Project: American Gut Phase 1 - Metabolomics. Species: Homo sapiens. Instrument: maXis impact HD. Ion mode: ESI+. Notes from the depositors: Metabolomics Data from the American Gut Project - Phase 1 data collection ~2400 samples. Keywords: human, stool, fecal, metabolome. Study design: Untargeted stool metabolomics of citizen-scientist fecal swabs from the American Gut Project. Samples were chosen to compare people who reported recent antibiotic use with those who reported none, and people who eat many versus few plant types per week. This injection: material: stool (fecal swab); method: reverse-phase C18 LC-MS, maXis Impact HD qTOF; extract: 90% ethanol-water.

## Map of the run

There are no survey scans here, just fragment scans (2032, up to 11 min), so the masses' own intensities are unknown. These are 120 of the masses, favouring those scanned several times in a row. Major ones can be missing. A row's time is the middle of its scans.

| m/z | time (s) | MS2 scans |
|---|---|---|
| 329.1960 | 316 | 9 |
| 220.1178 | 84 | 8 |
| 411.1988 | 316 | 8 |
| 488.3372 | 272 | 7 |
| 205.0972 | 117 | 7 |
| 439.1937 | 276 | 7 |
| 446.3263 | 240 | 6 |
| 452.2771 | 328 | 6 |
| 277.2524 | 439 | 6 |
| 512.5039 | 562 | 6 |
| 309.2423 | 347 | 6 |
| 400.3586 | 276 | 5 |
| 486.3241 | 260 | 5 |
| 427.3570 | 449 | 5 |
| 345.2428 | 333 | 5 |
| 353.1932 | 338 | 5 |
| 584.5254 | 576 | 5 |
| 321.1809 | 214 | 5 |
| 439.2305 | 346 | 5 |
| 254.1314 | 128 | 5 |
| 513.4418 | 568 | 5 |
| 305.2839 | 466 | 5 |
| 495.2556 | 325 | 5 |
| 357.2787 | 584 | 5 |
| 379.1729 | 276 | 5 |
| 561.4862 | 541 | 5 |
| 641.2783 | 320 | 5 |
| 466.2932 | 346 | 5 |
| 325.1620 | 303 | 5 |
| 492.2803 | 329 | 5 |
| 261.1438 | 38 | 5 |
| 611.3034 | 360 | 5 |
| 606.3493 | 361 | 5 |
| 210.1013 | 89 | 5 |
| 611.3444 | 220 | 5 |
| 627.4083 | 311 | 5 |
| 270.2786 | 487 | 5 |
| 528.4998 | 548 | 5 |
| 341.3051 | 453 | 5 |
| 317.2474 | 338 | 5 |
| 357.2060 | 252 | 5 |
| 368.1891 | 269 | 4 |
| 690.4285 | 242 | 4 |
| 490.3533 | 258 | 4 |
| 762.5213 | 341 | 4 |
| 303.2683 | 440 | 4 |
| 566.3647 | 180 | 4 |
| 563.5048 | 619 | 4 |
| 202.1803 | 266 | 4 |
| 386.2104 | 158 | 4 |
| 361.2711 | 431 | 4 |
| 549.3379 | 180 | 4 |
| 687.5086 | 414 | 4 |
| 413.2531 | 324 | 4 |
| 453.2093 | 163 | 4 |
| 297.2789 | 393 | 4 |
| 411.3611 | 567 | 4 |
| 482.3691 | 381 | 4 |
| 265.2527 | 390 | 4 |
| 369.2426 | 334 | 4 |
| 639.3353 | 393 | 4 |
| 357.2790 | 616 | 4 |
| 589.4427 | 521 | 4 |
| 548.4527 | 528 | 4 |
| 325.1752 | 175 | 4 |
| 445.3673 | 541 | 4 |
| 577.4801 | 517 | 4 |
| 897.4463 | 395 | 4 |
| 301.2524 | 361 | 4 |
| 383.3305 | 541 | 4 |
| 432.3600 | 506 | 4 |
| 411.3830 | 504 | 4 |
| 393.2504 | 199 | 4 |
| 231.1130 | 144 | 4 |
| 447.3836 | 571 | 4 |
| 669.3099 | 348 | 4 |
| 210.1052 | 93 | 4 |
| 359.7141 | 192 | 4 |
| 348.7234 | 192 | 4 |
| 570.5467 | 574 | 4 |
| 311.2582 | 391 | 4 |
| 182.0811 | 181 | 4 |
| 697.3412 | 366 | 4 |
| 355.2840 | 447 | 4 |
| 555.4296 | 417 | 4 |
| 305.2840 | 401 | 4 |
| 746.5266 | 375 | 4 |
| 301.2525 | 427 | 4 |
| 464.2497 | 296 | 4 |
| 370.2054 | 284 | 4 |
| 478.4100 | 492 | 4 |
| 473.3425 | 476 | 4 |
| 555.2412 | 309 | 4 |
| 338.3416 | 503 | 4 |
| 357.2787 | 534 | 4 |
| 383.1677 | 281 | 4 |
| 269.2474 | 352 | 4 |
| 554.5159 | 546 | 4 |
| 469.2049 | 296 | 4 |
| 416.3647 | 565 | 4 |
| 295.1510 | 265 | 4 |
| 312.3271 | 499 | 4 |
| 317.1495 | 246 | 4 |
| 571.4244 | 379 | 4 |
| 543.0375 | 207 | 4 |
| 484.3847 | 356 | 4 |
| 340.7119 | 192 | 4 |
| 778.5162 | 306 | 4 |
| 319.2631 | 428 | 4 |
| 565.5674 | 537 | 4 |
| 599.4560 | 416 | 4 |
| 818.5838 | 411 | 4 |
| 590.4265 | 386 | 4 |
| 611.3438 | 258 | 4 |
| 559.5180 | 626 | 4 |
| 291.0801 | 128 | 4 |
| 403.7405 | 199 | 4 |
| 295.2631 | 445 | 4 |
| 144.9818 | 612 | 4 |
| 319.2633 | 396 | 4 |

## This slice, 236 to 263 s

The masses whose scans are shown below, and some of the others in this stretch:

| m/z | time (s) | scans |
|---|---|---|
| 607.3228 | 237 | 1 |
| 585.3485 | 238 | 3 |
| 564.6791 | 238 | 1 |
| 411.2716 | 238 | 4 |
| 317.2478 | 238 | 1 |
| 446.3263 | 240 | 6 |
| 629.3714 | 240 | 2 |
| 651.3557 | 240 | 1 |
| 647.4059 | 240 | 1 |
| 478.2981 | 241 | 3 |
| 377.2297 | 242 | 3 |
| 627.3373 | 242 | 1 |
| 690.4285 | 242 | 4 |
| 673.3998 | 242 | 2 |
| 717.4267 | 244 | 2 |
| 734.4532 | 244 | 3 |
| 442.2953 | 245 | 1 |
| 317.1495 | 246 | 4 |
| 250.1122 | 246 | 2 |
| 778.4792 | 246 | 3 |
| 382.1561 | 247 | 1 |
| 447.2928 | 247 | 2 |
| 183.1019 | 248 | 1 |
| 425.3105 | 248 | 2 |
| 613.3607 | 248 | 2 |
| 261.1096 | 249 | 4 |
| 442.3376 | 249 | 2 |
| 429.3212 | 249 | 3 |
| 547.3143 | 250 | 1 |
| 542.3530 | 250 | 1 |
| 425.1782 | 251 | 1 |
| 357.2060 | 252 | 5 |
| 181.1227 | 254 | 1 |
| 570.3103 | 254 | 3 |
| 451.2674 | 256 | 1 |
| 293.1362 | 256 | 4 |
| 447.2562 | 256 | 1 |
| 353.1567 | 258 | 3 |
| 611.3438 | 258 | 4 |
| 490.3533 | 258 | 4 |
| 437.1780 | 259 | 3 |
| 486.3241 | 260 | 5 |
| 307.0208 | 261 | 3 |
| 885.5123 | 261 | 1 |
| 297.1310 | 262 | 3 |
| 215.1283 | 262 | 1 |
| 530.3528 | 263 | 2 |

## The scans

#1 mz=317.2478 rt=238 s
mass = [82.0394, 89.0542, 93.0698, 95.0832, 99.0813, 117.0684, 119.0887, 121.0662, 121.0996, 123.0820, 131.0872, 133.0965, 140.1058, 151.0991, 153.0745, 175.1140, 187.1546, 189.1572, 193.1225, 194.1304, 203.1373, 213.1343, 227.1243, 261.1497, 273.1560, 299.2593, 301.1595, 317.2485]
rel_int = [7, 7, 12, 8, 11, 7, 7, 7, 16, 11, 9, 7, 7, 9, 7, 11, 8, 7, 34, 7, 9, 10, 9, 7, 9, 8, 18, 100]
Tentative composition C21H33O2+.

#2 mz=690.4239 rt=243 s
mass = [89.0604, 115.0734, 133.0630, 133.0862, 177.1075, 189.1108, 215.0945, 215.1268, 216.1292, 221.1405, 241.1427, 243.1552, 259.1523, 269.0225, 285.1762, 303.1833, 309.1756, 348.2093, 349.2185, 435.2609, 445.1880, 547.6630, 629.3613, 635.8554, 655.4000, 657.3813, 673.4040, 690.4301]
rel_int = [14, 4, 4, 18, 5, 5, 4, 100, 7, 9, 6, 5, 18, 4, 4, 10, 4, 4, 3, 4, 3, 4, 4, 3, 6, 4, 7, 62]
Fragment formulas: 215.1268 C11H19O4+, 133.0862 C6H13O3+. Ion C31H64NO15+, likely [M+NH4]+ of C31H60O15; structure open.
Structure candidates for C31H60O15 [M+NH4]+, most likely first:
- O=C(O)CCCCCCCC(=O)OCCOCCOCCOCCOCCOCCOCCOCCOCCOCCOCCO (in silico) 0.20
- none of these 0.80

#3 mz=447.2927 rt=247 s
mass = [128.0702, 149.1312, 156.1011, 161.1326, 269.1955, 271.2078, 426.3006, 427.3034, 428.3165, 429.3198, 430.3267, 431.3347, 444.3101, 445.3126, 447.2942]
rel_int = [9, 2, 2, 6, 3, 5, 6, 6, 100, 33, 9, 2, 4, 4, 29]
Tentative composition C21H44NaO8+. Another ion of the same compound would help confirm this. Some main peaks are unassigned, so the spectrum may be mixed.

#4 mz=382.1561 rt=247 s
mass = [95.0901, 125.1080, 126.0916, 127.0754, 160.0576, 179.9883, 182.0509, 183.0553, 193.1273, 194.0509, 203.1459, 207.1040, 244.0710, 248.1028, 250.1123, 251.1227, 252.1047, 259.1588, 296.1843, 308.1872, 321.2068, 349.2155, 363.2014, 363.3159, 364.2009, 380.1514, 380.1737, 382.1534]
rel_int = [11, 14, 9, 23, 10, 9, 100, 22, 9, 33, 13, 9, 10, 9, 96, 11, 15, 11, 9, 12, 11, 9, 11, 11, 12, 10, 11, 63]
Neutral losses: C5H8O4 to 250.1123. Fragments: 252.1047 C13H18NO2S+, 250.1123 C11H16N5S+, 127.0754 C7H11O2+. Tentative composition C16H24N5O4S+.
Structure candidates for C16H23N5O4S [M+H]+, most likely first:
- CSc1nc(NCC=C(C)C)c2ncn(C3OC(CO)C(O)C3O)c2n1 0.42
- none of these 0.58

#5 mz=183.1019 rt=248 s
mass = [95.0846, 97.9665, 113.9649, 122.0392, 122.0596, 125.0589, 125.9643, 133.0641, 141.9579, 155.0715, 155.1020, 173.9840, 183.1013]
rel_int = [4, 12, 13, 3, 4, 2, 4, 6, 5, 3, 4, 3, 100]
Neutral losses: C2H4 to 155.0715. Ion C10H15O3+, likely [M+H]+ of C10H14O3; structure open.

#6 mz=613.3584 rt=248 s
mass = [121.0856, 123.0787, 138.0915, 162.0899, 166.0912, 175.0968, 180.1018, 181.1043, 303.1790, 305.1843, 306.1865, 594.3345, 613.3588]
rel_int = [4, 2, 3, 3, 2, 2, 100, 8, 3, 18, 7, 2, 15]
Assigned ions: 305.1843 C17H25N2O3+, 180.1018 C10H14NO2+. Tentative composition C33H49N4O7+.

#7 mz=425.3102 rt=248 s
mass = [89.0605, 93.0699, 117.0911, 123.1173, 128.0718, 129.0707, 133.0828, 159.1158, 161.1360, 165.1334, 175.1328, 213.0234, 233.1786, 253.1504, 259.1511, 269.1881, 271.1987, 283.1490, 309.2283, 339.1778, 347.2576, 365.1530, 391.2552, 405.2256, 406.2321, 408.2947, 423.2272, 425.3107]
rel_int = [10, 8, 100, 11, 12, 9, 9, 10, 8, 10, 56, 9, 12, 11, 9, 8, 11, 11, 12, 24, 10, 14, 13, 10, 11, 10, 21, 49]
Fragments: 309.2283 C15H33O6+, 175.1328 C9H19O3+, 159.1158 C12H15+, 123.1173 C9H15+, 117.0911 C6H13O2+, 89.0605 C4H9O2+. Tentatively PPG (7), CC(O)COC(C)COC(C)COC(C)COC(C)COC(C)COC(C)CO (C21H44O8, [M+H]+). Class: Organooxygen compounds.
Structure candidates for C21H44O8 [M+H]+, most likely first:
- PPG (7), CC(O)COC(C)COC(C)COC(C)COC(C)COC(C)COC(C)CO 0.52
- CC(O)COCC(C)OCC(C)OCC(C)OCC(C)OCC(C)OCC(C)O 0.09
- none of these 0.39

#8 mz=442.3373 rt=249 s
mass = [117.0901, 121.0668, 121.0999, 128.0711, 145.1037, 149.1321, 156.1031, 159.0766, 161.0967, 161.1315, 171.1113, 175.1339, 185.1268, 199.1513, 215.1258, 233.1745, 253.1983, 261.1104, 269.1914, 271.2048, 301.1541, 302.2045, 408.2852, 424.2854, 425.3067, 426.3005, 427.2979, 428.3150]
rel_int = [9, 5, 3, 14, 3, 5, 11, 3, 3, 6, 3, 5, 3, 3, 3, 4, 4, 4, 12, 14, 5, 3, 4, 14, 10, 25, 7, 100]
Appears at about the same time as scan 7, and together they fit one molecule, C21H44O8, as [M+H]+ there and [M+NH4]+ here. The ion is then C21H48NO8+.

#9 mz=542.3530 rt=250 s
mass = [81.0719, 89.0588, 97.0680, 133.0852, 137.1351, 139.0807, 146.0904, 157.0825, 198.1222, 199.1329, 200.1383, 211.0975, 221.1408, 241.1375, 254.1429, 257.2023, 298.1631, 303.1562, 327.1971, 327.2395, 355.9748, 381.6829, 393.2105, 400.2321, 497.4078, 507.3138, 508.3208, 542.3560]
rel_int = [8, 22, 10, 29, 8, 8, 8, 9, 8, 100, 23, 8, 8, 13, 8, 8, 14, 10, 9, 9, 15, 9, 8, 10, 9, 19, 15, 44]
Neutral losses: H2O + NH3 to 507.3138. Tentative composition C25H52NO11+. This scan alone may not settle the call.

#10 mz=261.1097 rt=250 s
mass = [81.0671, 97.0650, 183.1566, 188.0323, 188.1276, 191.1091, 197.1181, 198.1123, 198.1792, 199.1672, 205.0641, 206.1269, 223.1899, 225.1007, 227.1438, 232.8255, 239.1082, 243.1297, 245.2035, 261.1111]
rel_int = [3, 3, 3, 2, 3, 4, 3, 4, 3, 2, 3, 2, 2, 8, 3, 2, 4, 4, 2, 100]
Ion formula C13H18NaO4+; adduct and structure open. Another ion of the same compound would help confirm this.

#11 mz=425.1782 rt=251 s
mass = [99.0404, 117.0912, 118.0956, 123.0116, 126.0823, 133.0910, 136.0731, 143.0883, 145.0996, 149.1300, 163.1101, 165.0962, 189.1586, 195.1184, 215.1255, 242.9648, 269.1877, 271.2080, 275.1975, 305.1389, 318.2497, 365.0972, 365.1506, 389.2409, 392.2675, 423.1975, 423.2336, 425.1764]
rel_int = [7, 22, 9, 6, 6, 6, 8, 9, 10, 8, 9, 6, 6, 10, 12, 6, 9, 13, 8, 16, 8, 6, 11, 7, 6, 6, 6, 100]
Tentative composition C19H30NaO9+.

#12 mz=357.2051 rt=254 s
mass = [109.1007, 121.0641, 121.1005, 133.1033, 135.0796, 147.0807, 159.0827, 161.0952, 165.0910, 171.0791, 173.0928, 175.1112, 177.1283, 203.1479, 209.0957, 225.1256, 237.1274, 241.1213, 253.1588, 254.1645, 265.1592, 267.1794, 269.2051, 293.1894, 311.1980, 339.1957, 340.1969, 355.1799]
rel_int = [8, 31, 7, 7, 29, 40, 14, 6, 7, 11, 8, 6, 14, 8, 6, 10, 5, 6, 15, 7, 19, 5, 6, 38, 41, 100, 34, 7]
Assigned ions: 339.1957 C22H27O3+, 147.0807 C10H11O+. Ion C22H29O4+, likely [M+H]+ of C22H28O4; structure open.
Structure candidates for C22H28O4 [M+H]+, most likely first:
- CC(C(=O)O)C1CCC2C3CCC4=CC(=O)C=CC4(C)C3C(=O)CC12C 0.08
- CC1CC2C3CCC4=CC(=O)C=CC4(C)C3CCC2(C)C1C(=O)C(=O)O 0.05
- CC(C(=O)O)C1CCC2C3CCC4=CC(=O)C=CC4(C)C3CC(=O)C12C (in silico) 0.05
- CC1CC2C3CCC4=CC(=O)C=CC4(C)C34OC4CC2(C)C1C(=O)CO 0.04
- none of these 0.78

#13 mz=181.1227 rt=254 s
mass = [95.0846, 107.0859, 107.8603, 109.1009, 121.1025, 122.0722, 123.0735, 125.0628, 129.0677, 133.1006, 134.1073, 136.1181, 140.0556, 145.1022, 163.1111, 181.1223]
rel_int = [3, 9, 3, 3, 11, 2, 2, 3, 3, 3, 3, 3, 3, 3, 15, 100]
Ion C11H17O2+, likely [M+H]+ of C11H16O2; structure open.
Structure candidates for C11H16O2 [M+H]+, most likely first:
- Dihydroactinidiolide, CC1(C)CCCC2(C)OC(=O)C=C12 0.43
- 4a,5-dimethyl-4,5,6,7-tetrahydro-3H-chromen-2-one, CC1CCC=C2OC(=O)CCC21C 0.06
- 5-(4-methylcyclohex-3-en-1-yl)oxolan-2-one, CC1=CCC(C2CCC(=O)O2)CC1 0.05
- none of these 0.46

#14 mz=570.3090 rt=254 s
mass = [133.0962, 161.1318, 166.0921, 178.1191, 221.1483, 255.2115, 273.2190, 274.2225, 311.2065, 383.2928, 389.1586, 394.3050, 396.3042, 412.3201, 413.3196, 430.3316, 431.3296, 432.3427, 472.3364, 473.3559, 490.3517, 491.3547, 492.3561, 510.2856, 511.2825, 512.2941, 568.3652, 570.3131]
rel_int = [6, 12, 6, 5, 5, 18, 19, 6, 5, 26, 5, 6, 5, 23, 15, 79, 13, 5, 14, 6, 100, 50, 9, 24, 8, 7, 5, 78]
Fragment formulas: 510.2856 C27H44NO6S+, 490.3517 C29H48NO5+, 430.3316 C27H44NO3+, 383.2928 C26H39O2+. Ion C29H48NO8S+, likely [M+H]+ of C29H47NO8S; structure open.

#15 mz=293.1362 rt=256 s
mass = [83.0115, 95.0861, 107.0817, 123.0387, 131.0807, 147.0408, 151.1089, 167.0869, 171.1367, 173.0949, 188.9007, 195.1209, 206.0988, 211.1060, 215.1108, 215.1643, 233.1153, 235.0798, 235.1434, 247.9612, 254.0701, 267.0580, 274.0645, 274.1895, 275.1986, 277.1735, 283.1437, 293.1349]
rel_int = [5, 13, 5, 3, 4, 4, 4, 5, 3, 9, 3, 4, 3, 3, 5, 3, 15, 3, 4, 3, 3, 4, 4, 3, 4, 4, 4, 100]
Neutral losses: C2H4O2 to 233.1153. Peaks explained: 233.1153 C12H18NaO3+, 95.0861 C7H11+. Tentative composition C14H22NaO5+.

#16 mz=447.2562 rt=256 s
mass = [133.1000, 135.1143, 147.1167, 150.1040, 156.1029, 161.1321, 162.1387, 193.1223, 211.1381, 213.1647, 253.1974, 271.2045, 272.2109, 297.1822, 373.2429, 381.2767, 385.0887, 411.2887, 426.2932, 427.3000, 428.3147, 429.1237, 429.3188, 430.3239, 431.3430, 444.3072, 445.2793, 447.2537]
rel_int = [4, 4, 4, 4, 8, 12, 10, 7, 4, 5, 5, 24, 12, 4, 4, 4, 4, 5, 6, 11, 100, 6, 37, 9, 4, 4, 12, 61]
Tentative composition C20H40NaO9+. Another ion of the same compound would help confirm this.

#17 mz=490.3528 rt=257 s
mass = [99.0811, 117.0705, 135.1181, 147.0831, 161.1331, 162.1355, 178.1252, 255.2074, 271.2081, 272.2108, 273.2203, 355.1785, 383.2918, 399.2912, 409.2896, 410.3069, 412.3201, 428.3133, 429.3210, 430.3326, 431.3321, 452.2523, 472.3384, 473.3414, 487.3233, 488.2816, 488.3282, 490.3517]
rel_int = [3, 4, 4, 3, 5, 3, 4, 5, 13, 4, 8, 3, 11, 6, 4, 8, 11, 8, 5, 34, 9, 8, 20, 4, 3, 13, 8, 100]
Ion formula C29H48NO5+; adduct and structure open.

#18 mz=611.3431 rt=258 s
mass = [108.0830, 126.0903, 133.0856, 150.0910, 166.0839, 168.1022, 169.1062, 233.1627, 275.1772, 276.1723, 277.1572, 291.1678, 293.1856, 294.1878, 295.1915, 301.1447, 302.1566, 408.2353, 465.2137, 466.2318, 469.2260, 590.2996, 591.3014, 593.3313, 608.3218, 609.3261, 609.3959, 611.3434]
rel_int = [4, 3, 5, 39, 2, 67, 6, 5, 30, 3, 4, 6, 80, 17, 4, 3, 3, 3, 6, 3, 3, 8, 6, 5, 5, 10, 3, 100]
Ion C33H47N4O7+, likely [M+H]+ of C33H46N4O7; structure open.

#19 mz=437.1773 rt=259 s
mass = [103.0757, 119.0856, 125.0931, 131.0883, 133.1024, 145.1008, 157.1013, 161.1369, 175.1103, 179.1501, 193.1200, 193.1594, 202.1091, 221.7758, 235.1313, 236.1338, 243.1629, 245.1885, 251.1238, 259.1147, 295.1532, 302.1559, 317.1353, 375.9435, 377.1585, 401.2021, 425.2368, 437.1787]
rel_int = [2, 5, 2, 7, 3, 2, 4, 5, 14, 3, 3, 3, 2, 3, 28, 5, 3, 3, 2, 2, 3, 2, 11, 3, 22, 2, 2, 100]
Tentative composition C20H30NaO9+.

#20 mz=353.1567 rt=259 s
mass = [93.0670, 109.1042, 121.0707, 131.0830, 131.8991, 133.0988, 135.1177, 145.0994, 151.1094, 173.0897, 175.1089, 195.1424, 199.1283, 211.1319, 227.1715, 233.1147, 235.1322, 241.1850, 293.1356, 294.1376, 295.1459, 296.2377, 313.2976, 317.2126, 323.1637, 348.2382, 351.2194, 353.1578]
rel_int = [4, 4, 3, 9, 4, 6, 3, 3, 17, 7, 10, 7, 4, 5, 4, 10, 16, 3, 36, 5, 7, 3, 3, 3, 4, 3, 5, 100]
Peaks explained: 293.1356 C14H22NaO5+, 235.1322 C14H19O3+, 233.1147 C12H18NaO3+, 211.1319 C12H19O3+, 175.1089 C10H16NaO+, 151.1094 C8H16NaO+. Ion formula C16H26NaO7+; adduct and structure open.

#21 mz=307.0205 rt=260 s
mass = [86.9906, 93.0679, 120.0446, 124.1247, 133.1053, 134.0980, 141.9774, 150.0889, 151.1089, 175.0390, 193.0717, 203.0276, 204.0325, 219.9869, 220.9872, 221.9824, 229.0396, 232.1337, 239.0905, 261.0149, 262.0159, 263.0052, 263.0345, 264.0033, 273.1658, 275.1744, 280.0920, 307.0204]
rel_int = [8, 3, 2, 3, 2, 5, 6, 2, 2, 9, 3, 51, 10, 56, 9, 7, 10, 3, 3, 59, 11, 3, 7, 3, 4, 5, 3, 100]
Neutral losses: CH2O2 to 261.0149. Tentatively O=C(O)C1CSC(c2csc(-c3ccccc3O)n2)=N1 (C13H10N2O3S2, [M+H]+). This scan alone may not settle the call.
Structure candidates for C13H10N2O3S2 [M+H]+, most likely first:
- O=C(O)C1CSC(c2csc(-c3ccccc3O)n2)=N1 0.65
- none of these 0.35

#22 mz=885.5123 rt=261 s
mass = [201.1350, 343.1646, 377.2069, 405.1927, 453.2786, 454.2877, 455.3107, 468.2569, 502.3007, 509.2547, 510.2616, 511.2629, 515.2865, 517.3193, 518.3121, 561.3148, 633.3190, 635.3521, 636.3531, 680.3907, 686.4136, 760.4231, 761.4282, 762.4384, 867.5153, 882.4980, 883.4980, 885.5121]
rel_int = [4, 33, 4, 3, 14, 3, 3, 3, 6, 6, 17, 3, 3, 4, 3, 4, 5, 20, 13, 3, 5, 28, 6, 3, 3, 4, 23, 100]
No formula scored well. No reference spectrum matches.

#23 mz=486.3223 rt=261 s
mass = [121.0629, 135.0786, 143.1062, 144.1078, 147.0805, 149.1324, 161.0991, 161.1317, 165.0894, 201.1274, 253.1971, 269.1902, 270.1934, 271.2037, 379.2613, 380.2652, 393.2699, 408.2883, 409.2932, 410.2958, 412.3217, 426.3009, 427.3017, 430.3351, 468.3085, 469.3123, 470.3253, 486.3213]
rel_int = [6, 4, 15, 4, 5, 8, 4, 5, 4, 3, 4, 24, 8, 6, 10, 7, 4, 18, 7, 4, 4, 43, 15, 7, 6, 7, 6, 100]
Neutral losses: C2H4O2 to 426.3009, C2H2O3 to 412.3217. Ion C29H44NO5+, likely [M+H]+ of C29H43NO5; structure open.

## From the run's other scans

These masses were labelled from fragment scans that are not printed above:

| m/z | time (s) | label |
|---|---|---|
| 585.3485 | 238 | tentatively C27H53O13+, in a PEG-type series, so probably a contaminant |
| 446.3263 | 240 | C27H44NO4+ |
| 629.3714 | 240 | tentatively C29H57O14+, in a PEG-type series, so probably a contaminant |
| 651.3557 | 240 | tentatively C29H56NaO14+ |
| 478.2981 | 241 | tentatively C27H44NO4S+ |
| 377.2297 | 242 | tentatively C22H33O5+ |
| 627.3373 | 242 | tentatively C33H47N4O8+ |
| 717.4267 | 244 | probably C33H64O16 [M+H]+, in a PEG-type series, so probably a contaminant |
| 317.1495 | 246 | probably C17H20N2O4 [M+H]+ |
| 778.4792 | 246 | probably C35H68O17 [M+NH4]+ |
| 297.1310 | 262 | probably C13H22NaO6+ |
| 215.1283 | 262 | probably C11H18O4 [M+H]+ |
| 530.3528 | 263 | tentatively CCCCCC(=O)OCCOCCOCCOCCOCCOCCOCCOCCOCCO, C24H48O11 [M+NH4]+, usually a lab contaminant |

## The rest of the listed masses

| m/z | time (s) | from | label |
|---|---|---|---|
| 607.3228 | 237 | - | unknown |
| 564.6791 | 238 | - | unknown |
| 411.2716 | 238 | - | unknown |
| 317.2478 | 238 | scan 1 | tentatively C21H33O2+ |
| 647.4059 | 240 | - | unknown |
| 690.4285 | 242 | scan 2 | probably C31H60O15 [M+NH4]+ |
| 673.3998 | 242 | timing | probably [M+H]+ of the molecule that gives 690.4285 (C31H60O15) |
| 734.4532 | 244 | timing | probably [M+NH4]+ of the molecule that gives 717.4267 (C33H64O16), in a PEG-type series, so probably a contaminant |
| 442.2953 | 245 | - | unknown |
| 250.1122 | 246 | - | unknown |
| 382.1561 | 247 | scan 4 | tentatively C16H24N5O4S+ |
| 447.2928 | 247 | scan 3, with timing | probably [M+Na]+ of the molecule that gives 425.3105 (tentatively PPG (7)), usually a lab contaminant |
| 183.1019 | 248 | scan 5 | probably C10H14O3 [M+H]+ |
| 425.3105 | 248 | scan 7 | tentatively PPG (7), C21H44O8 [M+H]+, usually a lab contaminant |
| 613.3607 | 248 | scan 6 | tentatively C33H49N4O7+ |
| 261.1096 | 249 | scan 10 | probably C13H18NaO4+ |
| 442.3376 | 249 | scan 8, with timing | probably [M+NH4]+ of the molecule that gives 425.3105 (tentatively PPG (7)), usually a lab contaminant |
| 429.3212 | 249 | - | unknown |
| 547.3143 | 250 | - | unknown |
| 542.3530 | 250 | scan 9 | tentatively C25H52NO11+ |
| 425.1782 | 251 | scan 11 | tentatively C19H30NaO9+ |
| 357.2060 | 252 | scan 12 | probably C22H28O4 [M+H]+ |
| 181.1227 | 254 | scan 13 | probably C11H16O2 [M+H]+ |
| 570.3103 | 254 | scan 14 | probably C29H47NO8S [M+H]+ |
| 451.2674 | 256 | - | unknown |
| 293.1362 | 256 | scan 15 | tentatively C14H22NaO5+ |
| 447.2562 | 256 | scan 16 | tentatively C20H40NaO9+ |
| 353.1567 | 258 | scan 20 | C16H26NaO7+ |
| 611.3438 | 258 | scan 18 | probably C33H46N4O7 [M+H]+ |
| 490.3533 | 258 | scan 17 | C29H48NO5+ |
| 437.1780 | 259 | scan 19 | tentatively C20H30NaO9+ |
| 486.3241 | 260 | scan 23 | probably C29H43NO5 [M+H]+ |
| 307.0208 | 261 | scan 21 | tentatively O=C(O)C1CSC(c2csc(-c3ccccc3O)n2)=N1, C13H10N2O3S2 [M+H]+ |
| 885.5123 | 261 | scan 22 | unknown |

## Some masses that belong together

- At 242 s, 2 masses probably come from one molecule, C31H60O15: 690.4285 [M+NH4]+ and 673.3998 [M+H]+.
- At 244 s, 2 masses probably come from one molecule, C33H64O16, in a PEG-type series, so probably a contaminant: 717.4267 [M+H]+ and 734.4532 [M+NH4]+.
- At 248 s, 3 masses probably come from one molecule, tentatively PPG (7) (C21H44O8), usually a lab contaminant: 425.3105 [M+H]+, 447.2928 [M+Na]+ and 442.3376 [M+NH4]+.